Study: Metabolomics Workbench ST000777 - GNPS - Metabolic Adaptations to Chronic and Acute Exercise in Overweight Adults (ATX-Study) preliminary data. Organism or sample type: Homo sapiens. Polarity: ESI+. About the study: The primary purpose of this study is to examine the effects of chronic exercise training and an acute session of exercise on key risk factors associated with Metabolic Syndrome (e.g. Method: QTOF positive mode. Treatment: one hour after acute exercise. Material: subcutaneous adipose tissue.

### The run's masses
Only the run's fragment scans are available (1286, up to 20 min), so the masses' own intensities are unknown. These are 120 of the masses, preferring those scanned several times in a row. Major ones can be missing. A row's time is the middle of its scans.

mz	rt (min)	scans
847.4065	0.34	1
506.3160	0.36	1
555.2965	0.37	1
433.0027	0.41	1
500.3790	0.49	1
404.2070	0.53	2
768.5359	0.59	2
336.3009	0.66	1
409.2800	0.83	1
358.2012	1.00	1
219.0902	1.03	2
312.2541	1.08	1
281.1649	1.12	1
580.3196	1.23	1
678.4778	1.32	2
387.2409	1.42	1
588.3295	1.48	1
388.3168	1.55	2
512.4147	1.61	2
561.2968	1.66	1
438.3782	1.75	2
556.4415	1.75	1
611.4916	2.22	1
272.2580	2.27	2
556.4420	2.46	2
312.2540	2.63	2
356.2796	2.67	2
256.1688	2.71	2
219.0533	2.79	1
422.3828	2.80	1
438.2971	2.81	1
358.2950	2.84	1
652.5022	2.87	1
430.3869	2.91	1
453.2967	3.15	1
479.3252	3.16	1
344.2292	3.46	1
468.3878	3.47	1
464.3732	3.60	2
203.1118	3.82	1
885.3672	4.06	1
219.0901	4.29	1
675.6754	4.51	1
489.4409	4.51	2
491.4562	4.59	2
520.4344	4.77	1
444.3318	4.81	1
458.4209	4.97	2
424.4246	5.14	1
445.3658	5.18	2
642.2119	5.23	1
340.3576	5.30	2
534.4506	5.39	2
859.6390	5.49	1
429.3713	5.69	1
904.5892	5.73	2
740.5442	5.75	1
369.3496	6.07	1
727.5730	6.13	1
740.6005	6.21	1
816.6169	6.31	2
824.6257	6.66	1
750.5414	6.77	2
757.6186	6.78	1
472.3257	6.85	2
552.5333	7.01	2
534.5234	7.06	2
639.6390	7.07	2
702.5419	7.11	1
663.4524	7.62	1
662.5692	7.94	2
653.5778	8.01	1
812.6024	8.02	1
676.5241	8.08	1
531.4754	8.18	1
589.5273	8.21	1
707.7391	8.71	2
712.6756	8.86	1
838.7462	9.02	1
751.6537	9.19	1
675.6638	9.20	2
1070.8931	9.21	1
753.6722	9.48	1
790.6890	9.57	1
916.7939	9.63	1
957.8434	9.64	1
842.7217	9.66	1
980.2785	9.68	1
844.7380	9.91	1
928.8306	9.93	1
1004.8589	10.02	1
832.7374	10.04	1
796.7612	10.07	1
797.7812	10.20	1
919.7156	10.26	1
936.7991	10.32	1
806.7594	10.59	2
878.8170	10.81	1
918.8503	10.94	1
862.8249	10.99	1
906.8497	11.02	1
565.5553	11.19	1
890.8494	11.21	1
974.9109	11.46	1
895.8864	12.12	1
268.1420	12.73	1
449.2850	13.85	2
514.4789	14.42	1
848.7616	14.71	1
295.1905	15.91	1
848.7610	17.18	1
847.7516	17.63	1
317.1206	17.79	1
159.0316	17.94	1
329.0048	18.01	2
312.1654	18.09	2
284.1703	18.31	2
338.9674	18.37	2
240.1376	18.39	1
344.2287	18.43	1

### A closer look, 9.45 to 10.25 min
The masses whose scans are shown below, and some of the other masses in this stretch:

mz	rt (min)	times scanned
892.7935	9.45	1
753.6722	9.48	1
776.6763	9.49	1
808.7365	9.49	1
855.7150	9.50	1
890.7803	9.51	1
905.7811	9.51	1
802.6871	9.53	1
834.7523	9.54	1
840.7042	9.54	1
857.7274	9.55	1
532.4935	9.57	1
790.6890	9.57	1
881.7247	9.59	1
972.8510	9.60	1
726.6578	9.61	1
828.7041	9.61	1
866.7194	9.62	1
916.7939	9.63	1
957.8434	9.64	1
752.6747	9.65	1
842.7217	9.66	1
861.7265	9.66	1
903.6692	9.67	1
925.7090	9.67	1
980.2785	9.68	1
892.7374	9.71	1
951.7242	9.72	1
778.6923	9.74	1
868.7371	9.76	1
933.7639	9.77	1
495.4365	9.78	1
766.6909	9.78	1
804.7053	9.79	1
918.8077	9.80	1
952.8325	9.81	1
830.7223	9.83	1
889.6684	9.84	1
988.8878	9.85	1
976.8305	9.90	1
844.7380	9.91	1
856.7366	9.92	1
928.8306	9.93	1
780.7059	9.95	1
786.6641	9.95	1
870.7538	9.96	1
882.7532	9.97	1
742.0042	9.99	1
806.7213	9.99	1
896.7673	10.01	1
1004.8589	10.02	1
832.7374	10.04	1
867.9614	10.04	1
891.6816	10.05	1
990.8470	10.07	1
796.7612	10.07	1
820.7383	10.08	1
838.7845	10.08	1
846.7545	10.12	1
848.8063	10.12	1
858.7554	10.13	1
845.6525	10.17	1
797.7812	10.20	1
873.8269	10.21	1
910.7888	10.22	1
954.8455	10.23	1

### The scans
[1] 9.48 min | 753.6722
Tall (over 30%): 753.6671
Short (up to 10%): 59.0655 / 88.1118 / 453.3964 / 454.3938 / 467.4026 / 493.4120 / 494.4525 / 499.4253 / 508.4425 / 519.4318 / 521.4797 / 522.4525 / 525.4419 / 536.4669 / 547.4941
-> Composition C45H89N2O6+; not identified further. Another ion of the same compound would help confirm this. (p = 0.96).
Peak formulas, by exact mass:
- m/z 753.6671 precursor
- m/z 547.4941 C32H67O6+
- m/z 536.4669 C33H62NO4+
- m/z 522.4525 C32H60NO4+
- m/z 493.4120 C30H55NO4+•
- m/z 453.3964 C28H53O4+
- m/z 88.1118 C5H14N+

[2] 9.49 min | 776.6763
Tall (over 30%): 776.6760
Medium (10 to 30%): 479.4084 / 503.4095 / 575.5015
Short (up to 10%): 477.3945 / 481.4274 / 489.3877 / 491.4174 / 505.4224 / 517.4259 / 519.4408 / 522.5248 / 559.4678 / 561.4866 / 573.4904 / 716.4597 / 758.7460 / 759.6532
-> Composition C48H90NO6+; not identified further. (p = 0.99). Class: Glycerolipids.
Peak formulas, by exact mass:
- m/z 776.6760 precursor
- m/z 759.6532 C48H87O6+
- m/z 575.5015 C37H67O4+
- m/z 573.4904 C37H65O4+
- m/z 561.4866 C36H65O4+
- m/z 522.5248 C34H68NO2+
- m/z 519.4408 C33H59O4+
- m/z 517.4259 C33H57O4+
- m/z 505.4224 C32H57O4+
- m/z 503.4095 C32H55O4+
- m/z 481.4274 C30H57O4+
- m/z 479.4084 C30H55O4+
- m/z 477.3945 C30H53O4+

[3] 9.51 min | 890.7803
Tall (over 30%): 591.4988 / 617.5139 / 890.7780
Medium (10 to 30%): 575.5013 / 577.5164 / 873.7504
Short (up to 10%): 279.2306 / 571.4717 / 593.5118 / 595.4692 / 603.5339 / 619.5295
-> Best ion formula, uncertain: C55H104NO7+.
Peak formulas, by exact mass:
- m/z 890.7780 precursor
- m/z 873.7504 C55H101O7+
- m/z 619.5295 C39H71O5+
- m/z 617.5139 C39H69O5+
- m/z 603.5339 C39H71O4+
- m/z 593.5118 C37H69O5+
- m/z 591.4988 C37H67O5+
- m/z 577.5164 C37H69O4+
- m/z 575.5013 C37H67O4+

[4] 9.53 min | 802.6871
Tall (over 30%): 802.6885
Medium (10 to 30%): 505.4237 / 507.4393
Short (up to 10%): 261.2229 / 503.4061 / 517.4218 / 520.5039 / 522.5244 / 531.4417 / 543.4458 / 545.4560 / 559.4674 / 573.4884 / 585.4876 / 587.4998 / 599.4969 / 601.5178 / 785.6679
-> Composition C50H92NO6+; not identified further. (p = 0.99). Class: Glycerolipids.
Peak formulas, by exact mass:
- m/z 802.6885 precursor
- m/z 785.6679 C50H89O6+
- m/z 601.5178 C39H69O4+
- m/z 585.4876 C38H65O4+
- m/z 573.4884 C37H65O4+
- m/z 545.4560 C35H61O4+
- m/z 531.4417 C34H59O4+
- m/z 522.5244 C34H68NO2+
- m/z 520.5039 C38H64+•
- m/z 507.4393 C32H59O4+
- m/z 505.4237 C32H57O4+
- m/z 261.2229 C18H29O+

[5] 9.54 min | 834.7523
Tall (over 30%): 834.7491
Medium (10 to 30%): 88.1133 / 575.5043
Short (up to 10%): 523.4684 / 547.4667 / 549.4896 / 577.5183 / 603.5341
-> Composition C52H100NO6+; not identified further. (p = 0.92).
Peak formulas, by exact mass:
- m/z 834.7491 precursor
- m/z 603.5341 C39H71O4+
- m/z 577.5183 C37H69O4+
- m/z 575.5043 C37H67O4+
- m/z 549.4896 C35H65O4+

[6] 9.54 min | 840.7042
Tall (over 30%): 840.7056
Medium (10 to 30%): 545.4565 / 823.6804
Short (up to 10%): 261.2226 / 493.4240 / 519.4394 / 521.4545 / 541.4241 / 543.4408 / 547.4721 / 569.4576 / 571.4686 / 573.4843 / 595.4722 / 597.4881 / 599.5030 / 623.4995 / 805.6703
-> Lipid: TG 50:6 (C53H90O6, [M+NH4]+).
Peak formulas, by exact mass:
- m/z 840.7056 precursor
- m/z 823.6804 C53H91O6+
- m/z 805.6703 C53H89O5+
- m/z 599.5030 C39H67O4+
- m/z 597.4881 C39H65O4+
- m/z 595.4722 C39H63O4+
- m/z 569.4576 C37H61O4+
- m/z 547.4721 C35H63O4+
- m/z 545.4565 C35H61O4+
- m/z 543.4408 C35H59O4+
- m/z 541.4241 C35H57O4+
- m/z 521.4545 C33H61O4+
- m/z 519.4394 C33H59O4+
- m/z 493.4240 C31H57O4+
- m/z 261.2226 C18H29O+

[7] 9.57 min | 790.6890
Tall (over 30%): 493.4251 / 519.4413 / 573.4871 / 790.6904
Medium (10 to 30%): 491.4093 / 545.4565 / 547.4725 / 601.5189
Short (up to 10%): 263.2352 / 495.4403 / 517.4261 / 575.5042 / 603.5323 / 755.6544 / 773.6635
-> triacylglycerol; TG 46:3; C49H88O6; [M+NH4]+.
Peak formulas, by exact mass:
- m/z 790.6904 precursor
- m/z 773.6635 C49H89O6+
- m/z 601.5189 C39H69O4+
- m/z 575.5042 C37H67O4+
- m/z 573.4871 C37H65O4+
- m/z 547.4725 C35H63O4+
- m/z 545.4565 C35H61O4+
- m/z 519.4413 C33H59O4+
- m/z 517.4261 C33H57O4+
- m/z 493.4251 C31H57O4+
- m/z 491.4093 C31H55O4+

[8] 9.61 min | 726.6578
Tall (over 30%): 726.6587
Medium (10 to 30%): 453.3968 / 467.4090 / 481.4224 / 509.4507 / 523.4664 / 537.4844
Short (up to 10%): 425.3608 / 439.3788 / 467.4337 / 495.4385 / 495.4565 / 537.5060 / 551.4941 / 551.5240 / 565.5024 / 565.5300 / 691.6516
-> Lipid: TG 41:0 (C44H84O6, [M+NH4]+).
Peak formulas, by exact mass:
- m/z 726.6587 precursor
- m/z 495.4385 C31H59O4+
- m/z 481.4224 C30H57O4+
- m/z 467.4090 C29H55O4+
- m/z 453.3968 C28H53O4+
- m/z 439.3788 C27H51O4+
- m/z 425.3608 C26H49O4+

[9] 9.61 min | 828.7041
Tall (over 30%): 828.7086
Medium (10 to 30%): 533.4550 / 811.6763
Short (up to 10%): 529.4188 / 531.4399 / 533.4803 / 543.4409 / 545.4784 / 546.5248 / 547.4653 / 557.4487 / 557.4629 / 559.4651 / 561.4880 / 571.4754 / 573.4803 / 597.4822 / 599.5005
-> Composition C52H94NO6+; not identified further. (p = 0.95). Class: Glycerolipids.
Peak formulas, by exact mass:
- m/z 828.7086 precursor
- m/z 811.6763 C52H91O6+
- m/z 599.5005 C39H67O4+
- m/z 571.4754 C37H63O4+
- m/z 561.4880 C36H65O4+
- m/z 557.4487 C35H59NO4+•
- m/z 546.5248 C36H68NO2+
- m/z 545.4784 C32H65O6+
- m/z 543.4409 C35H59O4+
- m/z 533.4803 C31H65O6+
- m/z 533.4550 C34H61O4+
- m/z 531.4399 C34H59O4+

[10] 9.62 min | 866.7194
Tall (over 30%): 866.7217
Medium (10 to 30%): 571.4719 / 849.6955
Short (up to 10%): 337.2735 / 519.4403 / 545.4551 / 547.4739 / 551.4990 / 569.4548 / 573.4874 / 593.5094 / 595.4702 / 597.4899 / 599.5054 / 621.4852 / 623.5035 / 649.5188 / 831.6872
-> [M+NH4]+ of TG 52:7, C55H92O6 (rule-based lipid annotation).
Peak formulas, by exact mass:
- m/z 866.7217 precursor
- m/z 849.6955 C55H93O6+
- m/z 831.6872 C55H91O5+
- m/z 649.5188 C43H69O4+
- m/z 623.5035 C41H67O4+
- m/z 621.4852 C41H65O4+
- m/z 599.5054 C39H67O4+
- m/z 597.4899 C39H65O4+
- m/z 595.4702 C39H63O4+
- m/z 573.4874 C37H65O4+
- m/z 571.4719 C37H63O4+
- m/z 569.4548 C37H61O4+
- m/z 547.4739 C35H63O4+
- m/z 545.4551 C35H61O4+
- m/z 519.4403 C33H59O4+
- m/z 337.2735 C21H37O3+

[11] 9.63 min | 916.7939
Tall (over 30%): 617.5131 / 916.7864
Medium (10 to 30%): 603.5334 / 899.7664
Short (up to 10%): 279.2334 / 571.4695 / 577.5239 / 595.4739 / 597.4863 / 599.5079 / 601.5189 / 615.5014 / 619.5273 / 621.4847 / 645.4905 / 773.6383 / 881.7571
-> Formula C57H102O7 ([M+NH4]+), rings plus double bonds: 7. No structure assigned.
Peak formulas, by exact mass:
- m/z 899.7664 C57H103O7+
- m/z 881.7571 C57H101O6+
- m/z 619.5273 C39H71O5+
- m/z 617.5131 C39H69O5+
- m/z 615.5014 C39H67O5+
- m/z 603.5334 C39H71O4+
- m/z 601.5189 C39H69O4+
- m/z 571.4695 C37H63O4+

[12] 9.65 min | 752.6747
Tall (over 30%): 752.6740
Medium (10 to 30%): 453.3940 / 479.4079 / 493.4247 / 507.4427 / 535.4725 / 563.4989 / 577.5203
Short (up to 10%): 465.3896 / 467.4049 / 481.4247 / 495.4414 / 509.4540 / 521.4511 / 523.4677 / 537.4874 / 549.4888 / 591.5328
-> [M+NH4]+ of TG 43:1, C46H86O6 (rule-based lipid annotation).
Peak formulas, by exact mass:
- m/z 752.6740 precursor
- m/z 591.5328 C38H71O4+
- m/z 577.5203 C37H69O4+
- m/z 549.4888 C35H65O4+
- m/z 537.4874 C34H65O4+
- m/z 535.4725 C34H63O4+
- m/z 509.4540 C32H61O4+
- m/z 507.4427 C32H59O4+
- m/z 495.4414 C31H59O4+
- m/z 493.4247 C31H57O4+
- m/z 481.4247 C30H57O4+
- m/z 479.4079 C30H55O4+
- m/z 453.3940 C28H53O4+

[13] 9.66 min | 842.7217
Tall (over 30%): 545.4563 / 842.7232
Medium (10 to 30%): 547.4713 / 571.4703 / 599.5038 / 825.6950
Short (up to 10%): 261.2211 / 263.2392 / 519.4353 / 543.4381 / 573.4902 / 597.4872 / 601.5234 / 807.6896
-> [M+NH4]+ of TG 50:5, C53H92O6 (rule-based lipid annotation). Only the total of carbons and double bonds is known.
Peak formulas, by exact mass:
- m/z 842.7232 precursor
- m/z 825.6950 C53H93O6+
- m/z 807.6896 C53H91O5+
- m/z 599.5038 C39H67O4+
- m/z 597.4872 C39H65O4+
- m/z 573.4902 C37H65O4+
- m/z 571.4703 C37H63O4+
- m/z 547.4713 C35H63O4+
- m/z 545.4563 C35H61O4+
- m/z 543.4381 C35H59O4+

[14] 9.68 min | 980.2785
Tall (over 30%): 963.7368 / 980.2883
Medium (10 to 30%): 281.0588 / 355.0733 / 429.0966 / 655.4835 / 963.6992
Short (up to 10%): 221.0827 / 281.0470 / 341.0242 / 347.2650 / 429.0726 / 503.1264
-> Reads as siloxane background ion. A better scan would help confirm this. (p = 0.93)

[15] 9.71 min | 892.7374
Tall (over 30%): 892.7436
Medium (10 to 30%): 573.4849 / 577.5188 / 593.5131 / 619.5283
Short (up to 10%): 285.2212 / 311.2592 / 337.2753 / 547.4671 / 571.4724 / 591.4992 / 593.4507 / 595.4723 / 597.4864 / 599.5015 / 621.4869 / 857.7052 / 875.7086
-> triacylglycerol; TG 54:8; C57H94O6; [M+NH4]+.
Peak formulas, by exact mass:
- m/z 892.7436 precursor
- m/z 875.7086 C57H95O6+
- m/z 621.4869 C41H65O4+
- m/z 619.5283 C39H71O5+
- m/z 599.5015 C39H67O4+
- m/z 597.4864 C39H65O4+
- m/z 595.4723 C39H63O4+
- m/z 593.5131 C37H69O5+
- m/z 591.4992 C37H67O5+
- m/z 577.5188 C37H69O4+
- m/z 573.4849 C37H65O4+
- m/z 571.4724 C37H63O4+
- m/z 311.2592 C19H35O3+

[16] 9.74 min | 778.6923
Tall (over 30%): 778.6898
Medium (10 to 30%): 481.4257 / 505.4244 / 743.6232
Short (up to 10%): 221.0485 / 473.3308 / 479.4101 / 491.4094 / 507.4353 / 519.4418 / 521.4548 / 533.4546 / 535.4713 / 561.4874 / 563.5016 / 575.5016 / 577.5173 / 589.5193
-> Composition C48H92NO6+; not identified further. (p = 1.00). Class: Glycerolipids.
Peak formulas, by exact mass:
- m/z 778.6898 precursor
- m/z 589.5193 C38H69O4+
- m/z 577.5173 C37H69O4+
- m/z 575.5016 C37H67O4+
- m/z 563.5016 C36H67O4+
- m/z 561.4874 C36H65O4+
- m/z 535.4713 C34H63O4+
- m/z 533.4546 C34H61O4+
- m/z 521.4548 C33H61O4+
- m/z 519.4418 C33H59O4+
- m/z 505.4244 C32H57O4+
- m/z 491.4094 C31H55O4+
- m/z 481.4257 C30H57O4+
- m/z 479.4101 C30H55O4+

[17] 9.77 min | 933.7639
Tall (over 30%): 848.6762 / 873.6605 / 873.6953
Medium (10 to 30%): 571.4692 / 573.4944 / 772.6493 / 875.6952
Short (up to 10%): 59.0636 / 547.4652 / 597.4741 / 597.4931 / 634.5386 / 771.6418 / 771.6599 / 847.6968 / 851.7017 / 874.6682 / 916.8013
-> Composition C59H101N2O6+; not identified further. Another ion of the same compound would help confirm this. (p = 0.96).
Peak formulas, by exact mass:
- m/z 875.6952 C56H93NO6+•
- m/z 873.6953 C57H93O6+
- m/z 851.7017 C57H91N2O3+
- m/z 848.6762 C54H90NO6+
- m/z 772.6493 C48H86NO6+
- m/z 634.5386 C39H72NO5+

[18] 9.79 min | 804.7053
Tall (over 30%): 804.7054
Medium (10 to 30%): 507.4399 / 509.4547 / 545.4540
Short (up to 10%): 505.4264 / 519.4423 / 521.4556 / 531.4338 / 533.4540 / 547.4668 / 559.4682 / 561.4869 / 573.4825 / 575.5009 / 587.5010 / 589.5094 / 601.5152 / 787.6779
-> triacylglycerol; TG 47:3; C50H90O6; [M+NH4]+. Sum composition; the individual chains are not resolved.
Peak formulas, by exact mass:
- m/z 804.7054 precursor
- m/z 787.6779 C50H91O6+
- m/z 589.5094 C37H67NO4+•
- m/z 587.5010 C38H67O4+
- m/z 575.5009 C37H67O4+
- m/z 561.4869 C36H65O4+
- m/z 545.4540 C35H61O4+
- m/z 533.4540 C34H61O4+
- m/z 521.4556 C33H61O4+
- m/z 519.4423 C33H59O4+
- m/z 509.4547 C32H61O4+
- m/z 507.4399 C32H59O4+
- m/z 505.4264 C32H57O4+

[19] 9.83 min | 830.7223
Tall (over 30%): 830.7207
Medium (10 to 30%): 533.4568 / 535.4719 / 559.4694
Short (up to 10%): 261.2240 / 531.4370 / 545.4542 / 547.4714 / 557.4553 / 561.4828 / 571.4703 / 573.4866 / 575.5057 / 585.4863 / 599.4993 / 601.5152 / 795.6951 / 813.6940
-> Level 3: TG 49:4 | C52H92O6 | [M+NH4]+.
Peak formulas, by exact mass:
- m/z 830.7207 precursor
- m/z 813.6940 C52H93O6+
- m/z 585.4863 C38H65O4+
- m/z 575.5057 C37H67O4+
- m/z 573.4866 C37H65O4+
- m/z 571.4703 C37H63O4+
- m/z 559.4694 C36H63O4+
- m/z 557.4553 C36H61O4+
- m/z 547.4714 C35H63O4+
- m/z 545.4542 C35H61O4+
- m/z 535.4719 C34H63O4+
- m/z 533.4568 C34H61O4+

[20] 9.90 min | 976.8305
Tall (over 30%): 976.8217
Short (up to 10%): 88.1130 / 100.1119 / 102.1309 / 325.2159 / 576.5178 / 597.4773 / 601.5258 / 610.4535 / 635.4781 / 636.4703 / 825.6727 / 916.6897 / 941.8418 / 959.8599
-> Low-mass fragments fit 100.1119 C6H14N+, 88.1130 C5H14N+.

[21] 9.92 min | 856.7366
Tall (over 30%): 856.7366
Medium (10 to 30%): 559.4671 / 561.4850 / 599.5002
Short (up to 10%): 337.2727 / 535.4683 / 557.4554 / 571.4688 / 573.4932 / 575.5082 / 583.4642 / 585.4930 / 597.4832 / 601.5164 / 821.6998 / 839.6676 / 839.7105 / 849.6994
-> Composition C54H98NO6+; not identified further. (p = 1.00). Class: Glycerolipids.
Peak formulas, by exact mass:
- m/z 856.7366 precursor
- m/z 839.7105 C54H95O6+
- m/z 821.6998 C54H93O5+
- m/z 601.5164 C39H69O4+
- m/z 599.5002 C39H67O4+
- m/z 583.4642 C37H61NO4+•
- m/z 575.5082 C37H67O4+
- m/z 571.4688 C37H63O4+
- m/z 561.4850 C36H65O4+
- m/z 557.4554 C36H61O4+
- m/z 337.2727 C21H37O3+

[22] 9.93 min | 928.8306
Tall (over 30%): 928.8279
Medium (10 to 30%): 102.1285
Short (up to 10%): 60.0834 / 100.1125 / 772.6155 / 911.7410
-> Low-mass fragments fit 102.1285 C6H16N+, 100.1125 C6H14N+.

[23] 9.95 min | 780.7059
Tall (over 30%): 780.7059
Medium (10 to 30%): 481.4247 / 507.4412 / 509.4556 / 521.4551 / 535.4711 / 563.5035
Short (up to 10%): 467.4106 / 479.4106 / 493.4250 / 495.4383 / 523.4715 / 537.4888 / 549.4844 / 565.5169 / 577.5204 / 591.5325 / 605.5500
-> [M+NH4]+ of TG 45:1, C48H90O6 (rule-based lipid annotation). Only the total of carbons and double bonds is known.
Peak formulas, by exact mass:
- m/z 780.7059 precursor
- m/z 605.5500 C39H73O4+
- m/z 591.5325 C38H71O4+
- m/z 577.5204 C37H69O4+
- m/z 565.5169 C36H69O4+
- m/z 563.5035 C36H67O4+
- m/z 537.4888 C34H65O4+
- m/z 535.4711 C34H63O4+
- m/z 523.4715 C33H63O4+
- m/z 521.4551 C33H61O4+
- m/z 509.4556 C32H61O4+
- m/z 507.4412 C32H59O4+
- m/z 495.4383 C31H59O4+
- m/z 493.4250 C31H57O4+
- m/z 481.4247 C30H57O4+
- m/z 479.4106 C30H55O4+

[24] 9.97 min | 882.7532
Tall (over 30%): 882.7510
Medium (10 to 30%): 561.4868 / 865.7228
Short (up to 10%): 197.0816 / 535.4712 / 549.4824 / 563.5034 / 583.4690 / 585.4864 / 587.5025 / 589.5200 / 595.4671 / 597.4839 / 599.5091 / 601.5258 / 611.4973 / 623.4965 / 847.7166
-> Composition C56H100NO6+; not identified further. (p = 0.99). Class: Glycerolipids.
Peak formulas, by exact mass:
- m/z 882.7510 precursor
- m/z 847.7166 C56H95O5+
- m/z 589.5200 C38H69O4+
- m/z 587.5025 C38H67O4+
- m/z 585.4864 C38H65O4+
- m/z 583.4690 C38H63O4+
- m/z 563.5034 C36H67O4+
- m/z 561.4868 C36H65O4+
- m/z 535.4712 C34H63O4+
- m/z 197.0816 C10H13O4+

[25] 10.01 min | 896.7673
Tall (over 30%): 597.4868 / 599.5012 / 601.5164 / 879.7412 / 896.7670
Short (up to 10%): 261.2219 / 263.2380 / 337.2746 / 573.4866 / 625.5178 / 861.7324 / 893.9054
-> [M+NH4]+ of TG 54:6, C57H98O6 (rule-based lipid annotation).
Peak formulas, by exact mass:
- m/z 896.7670 precursor
- m/z 879.7412 C57H99O6+
- m/z 861.7324 C57H97O5+
- m/z 601.5164 C39H69O4+
- m/z 599.5012 C39H67O4+
- m/z 597.4868 C39H65O4+
- m/z 337.2746 C21H37O3+
- m/z 263.2380 C18H31O+

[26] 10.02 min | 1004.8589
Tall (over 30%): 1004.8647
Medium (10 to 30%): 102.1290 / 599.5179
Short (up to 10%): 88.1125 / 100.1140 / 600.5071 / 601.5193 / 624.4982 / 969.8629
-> Best ion formula, uncertain: C65H114NO6+. A better scan would help confirm this. (p = 0.85).
Peak formulas, by exact mass:
- m/z 1004.8647 precursor
- m/z 624.4982 C40H66NO4+
- m/z 601.5193 C39H69O4+
- m/z 599.5179 C43H67O+

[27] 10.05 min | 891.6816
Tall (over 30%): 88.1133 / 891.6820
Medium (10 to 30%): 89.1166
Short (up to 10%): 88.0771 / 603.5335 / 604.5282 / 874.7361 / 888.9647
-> Best ion formula, uncertain: C55H96KO6+. Another ion of the same compound would help confirm this.

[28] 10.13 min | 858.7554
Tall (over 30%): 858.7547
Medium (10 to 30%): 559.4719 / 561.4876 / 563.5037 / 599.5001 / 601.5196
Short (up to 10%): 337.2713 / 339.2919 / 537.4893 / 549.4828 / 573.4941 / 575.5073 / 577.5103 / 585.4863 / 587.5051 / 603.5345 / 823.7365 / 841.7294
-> Composition C54H100NO6+; not identified further. (p = 1.00). Class: Glycerolipids.
Peak formulas, by exact mass:
- m/z 858.7547 precursor
- m/z 841.7294 C54H97O6+
- m/z 823.7365 C54H97NO4+•
- m/z 603.5345 C39H71O4+
- m/z 601.5196 C39H69O4+
- m/z 599.5001 C39H67O4+
- m/z 587.5051 C38H67O4+
- m/z 585.4863 C38H65O4+
- m/z 577.5103 C36H67NO4+•
- m/z 575.5073 C37H67O4+
- m/z 563.5037 C36H67O4+
- m/z 561.4876 C36H65O4+
- m/z 559.4719 C36H63O4+
- m/z 537.4893 C34H65O4+

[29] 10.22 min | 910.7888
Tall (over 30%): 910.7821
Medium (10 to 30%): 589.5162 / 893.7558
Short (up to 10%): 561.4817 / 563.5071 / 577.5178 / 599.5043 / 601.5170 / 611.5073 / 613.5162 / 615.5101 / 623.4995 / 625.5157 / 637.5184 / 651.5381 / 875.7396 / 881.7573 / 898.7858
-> Composition C58H104NO6+; not identified further. (p = 0.99). Class: Glycerolipids.
Peak formulas, by exact mass:
- m/z 910.7821 precursor
- m/z 893.7558 C58H101O6+
- m/z 881.7573 C57H101O6+
- m/z 651.5381 C43H71O4+
- m/z 637.5184 C42H69O4+
- m/z 625.5157 C41H69O4+
- m/z 613.5162 C40H69O4+
- m/z 611.5073 C40H67O4+
- m/z 601.5170 C39H69O4+
- m/z 599.5043 C39H67O4+
- m/z 589.5162 C38H69O4+
- m/z 577.5178 C37H69O4+

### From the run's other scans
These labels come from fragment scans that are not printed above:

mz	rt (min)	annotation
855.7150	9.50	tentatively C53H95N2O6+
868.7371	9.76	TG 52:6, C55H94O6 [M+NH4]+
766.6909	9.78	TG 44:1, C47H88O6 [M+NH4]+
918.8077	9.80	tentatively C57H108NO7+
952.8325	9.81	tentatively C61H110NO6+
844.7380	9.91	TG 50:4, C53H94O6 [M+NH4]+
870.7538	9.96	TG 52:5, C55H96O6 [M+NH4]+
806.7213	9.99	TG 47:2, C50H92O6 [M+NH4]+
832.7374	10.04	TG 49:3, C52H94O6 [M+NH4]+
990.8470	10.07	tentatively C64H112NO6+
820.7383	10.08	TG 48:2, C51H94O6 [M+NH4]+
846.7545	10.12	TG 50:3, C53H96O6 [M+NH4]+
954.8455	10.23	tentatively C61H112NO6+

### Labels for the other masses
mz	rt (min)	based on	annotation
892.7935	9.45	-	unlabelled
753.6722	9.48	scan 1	probably C45H89N2O6+
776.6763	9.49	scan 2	C48H90NO6+
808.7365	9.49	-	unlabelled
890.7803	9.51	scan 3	tentatively C55H104NO7+
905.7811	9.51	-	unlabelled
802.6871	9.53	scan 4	C50H92NO6+
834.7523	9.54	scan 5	C52H100NO6+
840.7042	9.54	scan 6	TG 50:6, C53H90O6 [M+NH4]+
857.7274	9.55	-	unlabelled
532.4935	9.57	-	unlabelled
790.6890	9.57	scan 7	TG 46:3, C49H88O6 [M+NH4]+
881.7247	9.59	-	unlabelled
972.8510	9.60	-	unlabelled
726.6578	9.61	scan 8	TG 41:0, C44H84O6 [M+NH4]+
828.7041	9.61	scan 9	C52H94NO6+
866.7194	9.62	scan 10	TG 52:7, C55H92O6 [M+NH4]+
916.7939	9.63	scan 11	probably C57H102O7 [M+NH4]+
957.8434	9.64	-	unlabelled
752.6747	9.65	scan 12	TG 43:1, C46H86O6 [M+NH4]+
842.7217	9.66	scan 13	TG 50:5, C53H92O6 [M+NH4]+
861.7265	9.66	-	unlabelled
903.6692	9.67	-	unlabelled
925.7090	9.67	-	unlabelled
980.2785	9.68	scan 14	probably a siloxane background ion
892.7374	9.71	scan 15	TG 54:8, C57H94O6 [M+NH4]+
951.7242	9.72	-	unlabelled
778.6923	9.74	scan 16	C48H92NO6+
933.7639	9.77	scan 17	probably C59H101N2O6+
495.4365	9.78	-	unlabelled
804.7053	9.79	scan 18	TG 47:3, C50H90O6 [M+NH4]+
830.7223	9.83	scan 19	TG 49:4, C52H92O6 [M+NH4]+
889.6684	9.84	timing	probably [M+K]+ of the molecule that gives 868.7371 (TG 52:6)
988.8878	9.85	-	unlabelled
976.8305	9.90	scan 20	unlabelled
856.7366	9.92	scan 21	C54H98NO6+
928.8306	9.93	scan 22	unlabelled
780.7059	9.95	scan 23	TG 45:1, C48H90O6 [M+NH4]+
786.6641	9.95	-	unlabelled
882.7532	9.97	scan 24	C56H100NO6+
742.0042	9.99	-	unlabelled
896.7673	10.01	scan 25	TG 54:6, C57H98O6 [M+NH4]+
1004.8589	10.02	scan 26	tentatively C65H114NO6+
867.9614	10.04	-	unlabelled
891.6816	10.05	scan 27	tentatively C55H96KO6+
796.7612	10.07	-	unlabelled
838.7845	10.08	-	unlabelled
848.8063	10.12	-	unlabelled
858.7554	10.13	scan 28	C54H100NO6+
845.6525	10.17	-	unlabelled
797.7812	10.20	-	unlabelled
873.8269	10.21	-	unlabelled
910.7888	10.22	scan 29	C58H104NO6+

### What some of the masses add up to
- At 9.76 min, 2 masses probably come from one molecule, TG 52:6 (C55H94O6): 868.7371 [M+NH4]+ and 889.6684 [M+K]+.